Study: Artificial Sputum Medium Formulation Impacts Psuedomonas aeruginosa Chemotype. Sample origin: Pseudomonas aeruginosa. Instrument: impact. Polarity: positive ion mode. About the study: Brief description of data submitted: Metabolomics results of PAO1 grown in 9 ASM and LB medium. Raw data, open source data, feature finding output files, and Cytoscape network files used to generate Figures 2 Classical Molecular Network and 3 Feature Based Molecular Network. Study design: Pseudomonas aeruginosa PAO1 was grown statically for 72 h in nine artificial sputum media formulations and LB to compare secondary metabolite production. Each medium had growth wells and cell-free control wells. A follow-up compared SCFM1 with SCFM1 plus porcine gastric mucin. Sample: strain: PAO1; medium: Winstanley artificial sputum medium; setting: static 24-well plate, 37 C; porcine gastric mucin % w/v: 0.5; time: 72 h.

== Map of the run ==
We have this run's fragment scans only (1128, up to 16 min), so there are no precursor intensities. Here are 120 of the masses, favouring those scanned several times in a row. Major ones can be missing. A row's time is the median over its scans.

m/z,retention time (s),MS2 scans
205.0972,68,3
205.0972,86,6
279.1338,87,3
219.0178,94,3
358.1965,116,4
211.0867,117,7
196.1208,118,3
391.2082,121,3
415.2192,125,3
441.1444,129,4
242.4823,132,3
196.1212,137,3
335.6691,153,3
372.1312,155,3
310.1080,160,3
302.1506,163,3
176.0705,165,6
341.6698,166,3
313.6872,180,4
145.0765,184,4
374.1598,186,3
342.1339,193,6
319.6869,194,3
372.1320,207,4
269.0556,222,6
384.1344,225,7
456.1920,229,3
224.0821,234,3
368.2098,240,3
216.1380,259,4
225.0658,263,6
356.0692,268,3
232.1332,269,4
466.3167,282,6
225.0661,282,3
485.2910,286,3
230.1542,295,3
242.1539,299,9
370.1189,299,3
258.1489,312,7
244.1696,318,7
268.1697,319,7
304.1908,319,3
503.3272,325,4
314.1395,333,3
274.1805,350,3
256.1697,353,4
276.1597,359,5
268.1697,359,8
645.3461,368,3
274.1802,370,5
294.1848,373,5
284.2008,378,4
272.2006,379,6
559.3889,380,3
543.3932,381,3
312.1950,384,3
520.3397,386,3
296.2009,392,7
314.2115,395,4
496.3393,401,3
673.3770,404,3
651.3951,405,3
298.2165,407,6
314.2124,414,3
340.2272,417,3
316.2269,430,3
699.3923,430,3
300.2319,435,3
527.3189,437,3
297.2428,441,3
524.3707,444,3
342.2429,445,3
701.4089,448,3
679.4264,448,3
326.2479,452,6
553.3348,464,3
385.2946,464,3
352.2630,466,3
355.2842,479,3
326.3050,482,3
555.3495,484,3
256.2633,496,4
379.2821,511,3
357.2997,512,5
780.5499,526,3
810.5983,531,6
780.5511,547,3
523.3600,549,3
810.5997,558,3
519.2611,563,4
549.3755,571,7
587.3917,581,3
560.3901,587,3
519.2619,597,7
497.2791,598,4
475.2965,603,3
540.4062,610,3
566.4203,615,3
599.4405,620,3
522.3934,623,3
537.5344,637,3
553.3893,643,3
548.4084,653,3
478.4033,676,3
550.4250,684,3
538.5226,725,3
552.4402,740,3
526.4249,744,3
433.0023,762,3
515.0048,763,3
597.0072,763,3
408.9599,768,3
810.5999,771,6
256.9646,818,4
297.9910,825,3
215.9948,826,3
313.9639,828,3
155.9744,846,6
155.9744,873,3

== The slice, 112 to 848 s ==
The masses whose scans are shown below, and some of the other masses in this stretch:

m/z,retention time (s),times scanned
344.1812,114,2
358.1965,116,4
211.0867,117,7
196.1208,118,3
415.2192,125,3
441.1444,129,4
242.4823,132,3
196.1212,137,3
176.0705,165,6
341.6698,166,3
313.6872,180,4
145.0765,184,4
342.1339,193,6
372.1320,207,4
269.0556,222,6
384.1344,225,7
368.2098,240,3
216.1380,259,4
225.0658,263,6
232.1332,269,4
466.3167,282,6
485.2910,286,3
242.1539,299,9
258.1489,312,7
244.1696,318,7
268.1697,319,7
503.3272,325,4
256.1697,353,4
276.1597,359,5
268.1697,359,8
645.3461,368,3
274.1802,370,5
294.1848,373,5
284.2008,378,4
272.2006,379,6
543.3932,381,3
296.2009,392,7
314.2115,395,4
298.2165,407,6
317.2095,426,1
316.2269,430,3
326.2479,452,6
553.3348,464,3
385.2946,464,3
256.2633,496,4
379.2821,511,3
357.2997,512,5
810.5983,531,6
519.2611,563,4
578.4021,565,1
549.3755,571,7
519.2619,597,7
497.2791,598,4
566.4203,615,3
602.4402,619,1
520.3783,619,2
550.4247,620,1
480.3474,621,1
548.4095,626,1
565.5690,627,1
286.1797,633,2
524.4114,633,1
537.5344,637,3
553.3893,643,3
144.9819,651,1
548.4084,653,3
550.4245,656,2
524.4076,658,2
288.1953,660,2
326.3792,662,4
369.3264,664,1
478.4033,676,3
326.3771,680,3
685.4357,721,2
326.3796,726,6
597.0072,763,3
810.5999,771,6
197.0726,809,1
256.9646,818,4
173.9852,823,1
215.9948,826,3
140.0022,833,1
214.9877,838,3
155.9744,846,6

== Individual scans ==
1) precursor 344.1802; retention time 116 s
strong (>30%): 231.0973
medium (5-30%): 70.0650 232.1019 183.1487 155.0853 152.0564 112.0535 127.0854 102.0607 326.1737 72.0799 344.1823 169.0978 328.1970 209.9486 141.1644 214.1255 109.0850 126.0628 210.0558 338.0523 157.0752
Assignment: Best ion formula, uncertain: C15H26N3O6+. Confidence 0.56.
Chance of each structure for C15H25N3O6 [M+H]+:
- Ile-Pro-Asp, CCC(C)C(N)C(=O)N1CCCC1C(=O)NC(CC(=O)O)C(=O)O, p=34%
- Ile-Asp-Pro, CCC(C)C(N)C(=O)NC(CC(=O)O)C(=O)N1CCCC1C(=O)O, p=5%
- Leu-Pro-Asp, CC(C)CC(N)C(=O)N1CCCC1C(=O)NC(CC(=O)O)C(=O)O, p=3%
- not listed, p=58%
Annotated peaks:
- 70.0650 = C4H8N+
- 72.0799 = C4H10N+
- 127.0854 = C6H11N2O+
- 141.1644 = C10H21+
- 155.0853 = C12H11+
- 157.0752 = C10H9N2+
- 169.0978 = C8H13N2O2+
- 183.1487 = C10H19N2O+
- 231.0973 = C9H15N2O5+
- 344.1823 = C15H26N3O6+ precursor

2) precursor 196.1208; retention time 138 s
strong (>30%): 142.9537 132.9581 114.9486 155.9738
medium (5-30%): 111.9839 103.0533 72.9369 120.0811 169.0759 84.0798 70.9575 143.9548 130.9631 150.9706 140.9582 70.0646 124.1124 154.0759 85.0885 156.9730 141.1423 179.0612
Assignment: Fragments with one fitting formula: 124.1124 C8H14N+, 120.0811 C8H10N+.

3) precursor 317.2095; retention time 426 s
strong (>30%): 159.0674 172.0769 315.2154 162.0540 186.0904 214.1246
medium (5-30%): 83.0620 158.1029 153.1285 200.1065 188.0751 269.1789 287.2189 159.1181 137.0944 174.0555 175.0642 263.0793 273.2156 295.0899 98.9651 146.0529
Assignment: Ion formula C18H30NaO3+; adduct and structure open. This ion alone may not settle the call.

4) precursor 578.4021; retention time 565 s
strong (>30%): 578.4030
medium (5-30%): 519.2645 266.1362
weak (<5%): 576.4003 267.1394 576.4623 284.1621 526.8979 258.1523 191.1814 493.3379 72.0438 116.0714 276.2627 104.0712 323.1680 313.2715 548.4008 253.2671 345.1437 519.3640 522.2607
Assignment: Fragments with one fitting formula: 104.0712 C4H10NO2+, 72.0438 C3H6NO+.

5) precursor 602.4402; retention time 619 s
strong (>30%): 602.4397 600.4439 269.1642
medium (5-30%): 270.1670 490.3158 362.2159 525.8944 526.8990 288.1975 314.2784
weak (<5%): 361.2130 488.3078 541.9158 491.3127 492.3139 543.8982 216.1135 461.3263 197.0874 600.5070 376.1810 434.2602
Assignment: Best ion formula, uncertain: C34H61NNaO6+. A better scan would help confirm this.

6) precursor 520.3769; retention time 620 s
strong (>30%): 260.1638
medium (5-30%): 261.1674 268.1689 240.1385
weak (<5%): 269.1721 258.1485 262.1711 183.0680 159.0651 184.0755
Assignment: Best ion formula, uncertain: C32H51NNaO3+. This ion alone may not settle the call. Confidence 0.62.
Annotated peaks:
- 240.1385 = C16H18NO+
- 260.1638 = C16H22NO2+
- 268.1689 = C18H22NO+

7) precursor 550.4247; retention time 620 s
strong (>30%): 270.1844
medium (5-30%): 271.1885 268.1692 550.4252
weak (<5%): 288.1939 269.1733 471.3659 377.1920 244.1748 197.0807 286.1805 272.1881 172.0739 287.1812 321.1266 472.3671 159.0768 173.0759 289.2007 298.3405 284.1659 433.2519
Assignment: Best ion formula, uncertain: C36H56NO3+. Confidence 0.53.
Chance of each structure for C36H55NO3 [M+H]+:
- CCCCCC=CCC=CCCCCCCCC(=O)OCCCCCCCCCc1cc(=O)c2ccccc2[nH]1 (in silico), p=11%
- not listed, p=89%
Annotated peaks:
- 268.1692 = C18H22NO+
- 270.1844 = C18H24NO+
- 288.1939 = C18H26NO2+
- 550.4252 = C36H56NO3+ precursor

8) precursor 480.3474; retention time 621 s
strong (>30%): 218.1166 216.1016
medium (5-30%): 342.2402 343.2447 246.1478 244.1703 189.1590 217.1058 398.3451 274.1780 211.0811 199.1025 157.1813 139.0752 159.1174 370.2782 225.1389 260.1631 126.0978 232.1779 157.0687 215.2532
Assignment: Best ion formula, uncertain: C31H46NO3+. Confidence 0.52.
Annotated peaks:
- 139.0752 = C8H11O2+
- 159.1174 = C12H15+
- 216.1016 = C13H14NO2+
- 218.1166 = C13H16NO2+
- 244.1703 = C16H22NO+
- 246.1478 = C15H20NO2+
- 260.1631 = C16H22NO2+

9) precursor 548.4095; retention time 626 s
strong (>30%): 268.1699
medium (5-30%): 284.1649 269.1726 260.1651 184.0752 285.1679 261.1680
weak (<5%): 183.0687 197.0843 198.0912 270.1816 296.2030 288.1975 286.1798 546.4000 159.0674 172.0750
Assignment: Best ion formula, uncertain: C36H54NO3+. Confidence 0.50.
Annotated peaks:
- 184.0752 = C12H10NO+
- 260.1651 = C16H22NO2+
- 268.1699 = C18H22NO+
- 284.1649 = C18H22NO2+

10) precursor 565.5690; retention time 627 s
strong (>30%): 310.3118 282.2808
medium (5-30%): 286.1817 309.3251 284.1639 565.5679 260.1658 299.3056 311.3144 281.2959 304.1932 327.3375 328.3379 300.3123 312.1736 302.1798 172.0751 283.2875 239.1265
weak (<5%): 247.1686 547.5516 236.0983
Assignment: Ion formula C36H73N2O2+; adduct and structure open. A better scan would help confirm this.

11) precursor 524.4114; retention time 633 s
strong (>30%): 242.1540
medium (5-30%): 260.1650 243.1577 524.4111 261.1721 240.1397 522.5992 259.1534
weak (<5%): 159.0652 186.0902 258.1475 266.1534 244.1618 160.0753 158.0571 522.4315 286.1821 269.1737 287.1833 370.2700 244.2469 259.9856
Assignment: Best ion formula, uncertain: C34H54NO3+. A better scan would help confirm this. Confidence 0.55.
Chance of each structure for C34H53NO3 [M+H]+:
- CCCCCCCCC=CCCCCCCCC(=O)OCCCCCCCc1cc(=O)c2ccccc2[nH]1 (in silico), p=10%
- not listed, p=90%
Annotated peaks:
- 242.1540 = C16H20NO+
- 260.1650 = C16H22NO2+
- 524.4111 = C34H54NO3+ precursor

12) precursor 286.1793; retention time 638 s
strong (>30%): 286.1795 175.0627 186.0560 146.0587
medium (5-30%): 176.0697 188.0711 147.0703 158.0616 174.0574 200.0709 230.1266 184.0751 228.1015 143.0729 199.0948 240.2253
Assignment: C18H24NO2+; most likely C18H23NO2 as [M+H]+. No structure assigned. A better scan would help confirm this. Confidence 0.86.
Chance of each structure for C18H23NO2 [M+H]+:
- 1-hydroxy-2-(non-1-en-1-yl)quinolin-4-one, CCCCCCCC=Cc1cc(=O)c2ccccc2n1O, p=26%
- CCCCCCCC=Cc1[nH]c2ccccc2c(=O)c1O (in silico), p=10%
- not listed, p=64%
Annotated peaks:
- 175.0627 = C10H9NO2+•
- 176.0697 = C10H10NO2+
- 184.0751 = C12H10NO+
- 188.0711 = C11H10NO2+ (C7H14 lost)
- 200.0709 = C12H10NO2+ (C6H14 lost)
- 228.1015 = C14H14NO2+ (C4H10 lost)
- 286.1795 = C18H24NO2+ precursor

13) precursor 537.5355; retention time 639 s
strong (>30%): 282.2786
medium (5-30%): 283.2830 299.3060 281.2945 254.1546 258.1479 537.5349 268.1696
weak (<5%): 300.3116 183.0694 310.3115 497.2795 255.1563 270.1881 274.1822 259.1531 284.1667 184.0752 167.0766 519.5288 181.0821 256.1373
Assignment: Tentatively N-[2-(hexadecanoylamino)ethyl]hexadecanamide, CCCCCCCCCCCCCCCC(=O)NCCNC(=O)CCCCCCCCCCCCCCC or a related isomer (C34H68N2O2, [M+H]+). Confidence 0.65. Likely class: Fatty Acyls.
Annotated peaks:
- 281.2945 = C18H37N2+
- 282.2786 = C18H36NO+
- 299.3060 = C18H39N2O+
- 537.5349 = C34H69N2O2+ precursor

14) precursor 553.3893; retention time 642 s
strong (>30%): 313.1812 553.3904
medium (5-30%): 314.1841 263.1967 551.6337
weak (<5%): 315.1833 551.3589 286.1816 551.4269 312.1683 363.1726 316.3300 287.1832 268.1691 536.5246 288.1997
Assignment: C30H58NaO5S+; most likely C30H58O5S as [M+Na]+. No structure assigned. Confidence 0.70.
Chance of each structure for C30H58O5S [M+Na]+:
- Didodecyl 3,3'-sulphinylbispropionate, CCCCCCCCCCCCOC(=O)CC[S+]([O-])CCC(=O)OCCCCCCCCCCCC, p=37%
- not listed, p=63%
Annotated peaks:
- 263.1967 = C15H28NaO2+
- 553.3904 = C30H58NaO5S+ precursor

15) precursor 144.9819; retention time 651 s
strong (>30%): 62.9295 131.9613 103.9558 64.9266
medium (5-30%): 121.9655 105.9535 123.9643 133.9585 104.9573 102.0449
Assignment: Reads as inorganic or metal-containing ion. Confidence 0.80.

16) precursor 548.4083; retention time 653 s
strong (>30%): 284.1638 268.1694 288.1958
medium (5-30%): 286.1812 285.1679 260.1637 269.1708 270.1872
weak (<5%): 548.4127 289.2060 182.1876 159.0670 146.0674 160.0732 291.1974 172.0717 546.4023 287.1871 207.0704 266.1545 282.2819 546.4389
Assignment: Best ion formula, uncertain: C34H55NNaO3+. This ion alone may not settle the call. Confidence 0.61.
Annotated peaks:
- 260.1637 = C16H22NO2+
- 268.1694 = C18H22NO+
- 284.1638 = C18H22NO2+
- 286.1812 = C18H24NO2+
- 288.1958 = C18H26NO2+
- 548.4127 = C34H55NNaO3+ precursor

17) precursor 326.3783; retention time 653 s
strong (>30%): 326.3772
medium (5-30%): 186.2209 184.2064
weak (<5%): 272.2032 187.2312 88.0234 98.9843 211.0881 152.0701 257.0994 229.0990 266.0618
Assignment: Tentatively Didecyl-dimethylammonium, CCCCCCCCCC[N+](C)(C)CCCCCCCCCC or a related isomer (C22H48N, [M]+).

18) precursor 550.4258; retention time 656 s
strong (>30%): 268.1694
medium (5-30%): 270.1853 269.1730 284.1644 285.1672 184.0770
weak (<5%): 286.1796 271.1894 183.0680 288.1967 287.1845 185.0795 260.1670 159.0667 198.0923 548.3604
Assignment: Best ion formula, uncertain: C36H56NO3+. Confidence 0.69.
Annotated peaks:
- 268.1694 = C18H22NO+
- 270.1853 = C18H24NO+
- 284.1644 = C18H22NO2+
- 286.1796 = C18H24NO2+

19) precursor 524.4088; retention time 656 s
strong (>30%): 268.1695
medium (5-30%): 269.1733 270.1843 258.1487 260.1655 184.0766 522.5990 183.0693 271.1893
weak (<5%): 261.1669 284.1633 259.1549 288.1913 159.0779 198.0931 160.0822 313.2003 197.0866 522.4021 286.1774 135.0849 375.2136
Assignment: Best ion formula, uncertain: C34H54NO3+. Confidence 0.66.
Annotated peaks:
- 258.1487 = C16H20NO2+
- 260.1655 = C16H22NO2+
- 268.1695 = C18H22NO+
- 270.1843 = C18H24NO+

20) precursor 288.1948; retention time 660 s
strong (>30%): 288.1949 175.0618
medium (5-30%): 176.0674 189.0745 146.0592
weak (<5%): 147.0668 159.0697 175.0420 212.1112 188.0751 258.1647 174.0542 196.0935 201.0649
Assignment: Ion formula C18H26NO2+; adduct and structure open. A better scan would help confirm this.

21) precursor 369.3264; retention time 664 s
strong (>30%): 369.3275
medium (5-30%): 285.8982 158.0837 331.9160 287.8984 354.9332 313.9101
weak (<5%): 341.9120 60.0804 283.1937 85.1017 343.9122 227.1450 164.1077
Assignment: Fragments with one fitting formula: 85.1017 C6H13+, 60.0804 C3H10N+.

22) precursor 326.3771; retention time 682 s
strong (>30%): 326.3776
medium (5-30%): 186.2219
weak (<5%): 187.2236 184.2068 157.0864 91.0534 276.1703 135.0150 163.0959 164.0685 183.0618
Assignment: Tentatively Didecyl-dimethylammonium, CCCCCCCCCC[N+](C)(C)CCCCCCCCCC or a related isomer (C22H48N, [M]+).

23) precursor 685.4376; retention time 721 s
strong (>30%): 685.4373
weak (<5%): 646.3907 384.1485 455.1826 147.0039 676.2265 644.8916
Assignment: Best ion formula, uncertain: C42H63NaO4P+. This ion alone may not settle the call.

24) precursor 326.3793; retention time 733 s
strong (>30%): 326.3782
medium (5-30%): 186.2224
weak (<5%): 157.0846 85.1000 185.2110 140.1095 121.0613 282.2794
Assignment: Tentatively Didecyl-dimethylammonium, CCCCCCCCCC[N+](C)(C)CCCCCCCCCC or a related isomer (C22H48N, [M]+). Confidence 0.62.
Annotated peaks:
- 186.2224 = C12H28N+
- 326.3782 = C22H48N+ precursor

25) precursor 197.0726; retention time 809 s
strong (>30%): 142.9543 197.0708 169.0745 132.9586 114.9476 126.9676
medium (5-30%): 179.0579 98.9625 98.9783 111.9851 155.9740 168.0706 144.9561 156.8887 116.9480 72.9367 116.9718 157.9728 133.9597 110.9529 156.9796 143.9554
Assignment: Reads as inorganic or metal-containing ion. Confidence 0.80.

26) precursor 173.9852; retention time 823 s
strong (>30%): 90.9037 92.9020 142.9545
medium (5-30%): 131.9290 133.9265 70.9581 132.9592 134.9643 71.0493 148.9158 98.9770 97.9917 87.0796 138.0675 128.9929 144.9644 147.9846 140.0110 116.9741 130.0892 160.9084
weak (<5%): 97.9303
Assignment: Reads as inorganic or metal-containing ion. Confidence 0.80.

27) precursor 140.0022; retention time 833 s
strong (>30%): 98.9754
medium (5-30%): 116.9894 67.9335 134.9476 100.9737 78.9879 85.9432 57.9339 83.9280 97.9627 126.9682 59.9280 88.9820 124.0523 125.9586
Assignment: Reads as inorganic or metal-containing ion. Confidence 0.80.

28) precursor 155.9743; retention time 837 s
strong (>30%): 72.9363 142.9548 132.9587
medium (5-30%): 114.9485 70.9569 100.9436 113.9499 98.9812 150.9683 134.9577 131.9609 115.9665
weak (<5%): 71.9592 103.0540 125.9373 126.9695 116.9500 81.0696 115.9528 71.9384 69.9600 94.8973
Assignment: Reads as inorganic or metal-containing ion. Confidence 0.80.

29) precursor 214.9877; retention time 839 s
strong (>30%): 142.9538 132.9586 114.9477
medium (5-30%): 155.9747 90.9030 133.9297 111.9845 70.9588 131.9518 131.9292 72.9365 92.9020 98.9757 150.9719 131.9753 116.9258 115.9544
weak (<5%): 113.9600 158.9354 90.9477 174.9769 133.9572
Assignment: Reads as inorganic or metal-containing ion. Confidence 0.80.

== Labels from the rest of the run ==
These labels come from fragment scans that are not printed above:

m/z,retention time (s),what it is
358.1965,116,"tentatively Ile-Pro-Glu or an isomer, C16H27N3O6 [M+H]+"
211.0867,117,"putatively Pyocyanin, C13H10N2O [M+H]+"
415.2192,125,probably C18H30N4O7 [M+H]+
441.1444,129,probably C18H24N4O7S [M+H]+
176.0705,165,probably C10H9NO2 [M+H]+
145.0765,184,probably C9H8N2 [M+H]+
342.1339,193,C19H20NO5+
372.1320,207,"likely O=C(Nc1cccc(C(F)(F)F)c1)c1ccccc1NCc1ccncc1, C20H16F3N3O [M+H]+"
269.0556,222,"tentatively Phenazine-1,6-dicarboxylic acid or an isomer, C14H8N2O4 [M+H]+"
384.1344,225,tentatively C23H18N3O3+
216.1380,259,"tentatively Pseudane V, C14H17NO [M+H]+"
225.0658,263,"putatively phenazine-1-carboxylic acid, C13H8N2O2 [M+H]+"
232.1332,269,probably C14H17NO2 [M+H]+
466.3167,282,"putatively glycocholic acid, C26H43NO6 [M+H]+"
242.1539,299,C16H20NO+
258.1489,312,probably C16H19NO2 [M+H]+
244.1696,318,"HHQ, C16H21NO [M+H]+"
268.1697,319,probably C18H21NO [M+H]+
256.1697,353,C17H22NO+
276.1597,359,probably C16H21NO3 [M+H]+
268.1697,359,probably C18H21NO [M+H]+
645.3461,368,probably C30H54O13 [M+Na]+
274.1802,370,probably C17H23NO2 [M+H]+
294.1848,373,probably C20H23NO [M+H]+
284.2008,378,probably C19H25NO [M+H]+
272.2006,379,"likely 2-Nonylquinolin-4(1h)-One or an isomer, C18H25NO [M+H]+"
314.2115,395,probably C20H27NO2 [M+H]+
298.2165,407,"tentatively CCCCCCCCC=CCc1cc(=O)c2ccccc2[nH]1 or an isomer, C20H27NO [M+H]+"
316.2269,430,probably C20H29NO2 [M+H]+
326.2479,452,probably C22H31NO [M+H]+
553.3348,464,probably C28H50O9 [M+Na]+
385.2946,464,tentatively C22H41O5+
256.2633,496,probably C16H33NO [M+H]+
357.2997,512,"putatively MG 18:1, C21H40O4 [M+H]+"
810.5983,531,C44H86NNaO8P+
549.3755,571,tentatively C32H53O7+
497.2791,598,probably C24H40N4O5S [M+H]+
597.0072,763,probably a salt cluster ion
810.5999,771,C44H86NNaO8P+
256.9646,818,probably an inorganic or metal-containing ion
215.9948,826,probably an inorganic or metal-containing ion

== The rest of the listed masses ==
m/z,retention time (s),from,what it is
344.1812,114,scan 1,tentatively C15H26N3O6+
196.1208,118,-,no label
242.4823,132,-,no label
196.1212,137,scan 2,no label
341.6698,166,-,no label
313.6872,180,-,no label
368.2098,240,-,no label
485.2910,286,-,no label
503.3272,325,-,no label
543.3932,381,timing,probably [2M+H]+ of the molecule that gives 272.2006 (likely 2-Nonylquinolin-4(1h)-One or an isomer)
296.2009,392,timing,probably [M+H-H2O]+ of the molecule that gives 314.2115 (C20H27NO2)
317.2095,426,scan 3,probably C18H30NaO3+
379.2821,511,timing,probably [M+Na]+ of the molecule that gives 357.2997 (putatively MG 18:1)
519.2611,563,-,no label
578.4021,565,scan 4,no label
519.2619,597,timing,probably [M+Na]+ of the molecule that gives 497.2791 (C24H40N4O5S)
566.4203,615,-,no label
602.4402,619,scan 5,tentatively C34H61NNaO6+
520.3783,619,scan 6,tentatively C32H51NNaO3+
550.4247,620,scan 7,tentatively C36H56NO3+
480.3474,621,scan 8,tentatively C31H46NO3+
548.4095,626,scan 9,tentatively C36H54NO3+
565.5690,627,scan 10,probably C36H73N2O2+
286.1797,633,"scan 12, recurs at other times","probably C18H23NO2 [M+H]+ (perhaps background, or a peak's tail)"
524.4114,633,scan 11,tentatively C34H54NO3+
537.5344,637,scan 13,"tentatively N-[2-(hexadecanoylamino)ethyl]hexadecanamide or an isomer, C34H68N2O2 [M+H]+, usually a lab contaminant"
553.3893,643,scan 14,probably C30H58O5S [M+Na]+
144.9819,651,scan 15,probably an inorganic or metal-containing ion
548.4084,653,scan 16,tentatively C34H55NNaO3+
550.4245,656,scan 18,tentatively C36H56NO3+
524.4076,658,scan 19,tentatively C34H54NO3+
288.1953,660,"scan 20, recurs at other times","probably C18H26NO2+ (perhaps background, or a peak's tail)"
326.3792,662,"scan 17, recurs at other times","tentatively Didecyl-dimethylammonium or an isomer, C22H48N [M]+, usually a lab contaminant (perhaps background, or a peak's tail)"
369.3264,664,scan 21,no label
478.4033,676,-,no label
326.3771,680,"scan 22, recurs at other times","tentatively Didecyl-dimethylammonium or an isomer, C22H48N [M]+, usually a lab contaminant (perhaps background, or a peak's tail)"
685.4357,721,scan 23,tentatively C42H63NaO4P+
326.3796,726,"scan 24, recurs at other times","tentatively Didecyl-dimethylammonium or an isomer, C22H48N [M]+, usually a lab contaminant (perhaps background, or a peak's tail)"
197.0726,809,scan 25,probably an inorganic or metal-containing ion
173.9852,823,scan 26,probably an inorganic or metal-containing ion
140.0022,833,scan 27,probably an inorganic or metal-containing ion
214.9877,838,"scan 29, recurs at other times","probably an inorganic or metal-containing ion (perhaps background, or a peak's tail)"
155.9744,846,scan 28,probably an inorganic or metal-containing ion

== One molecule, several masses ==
- At 379 s, 2 masses probably come from one molecule, likely 2-Nonylquinolin-4(1h)-One or an isomer (C18H25NO): 272.2006 [M+H]+ and 543.3932 [2M+H]+.
- At 395 s, 2 masses probably come from one molecule, C20H27NO2: 314.2115 [M+H]+ and 296.2009 [M+H-H2O]+.
- At 512 s, 2 masses probably come from one molecule, putatively MG 18:1 (C21H40O4): 357.2997 [M+H]+ and 379.2821 [M+Na]+.
- At 598 s, 2 masses probably come from one molecule, C24H40N4O5S: 497.2791 [M+H]+ and 519.2619 [M+Na]+.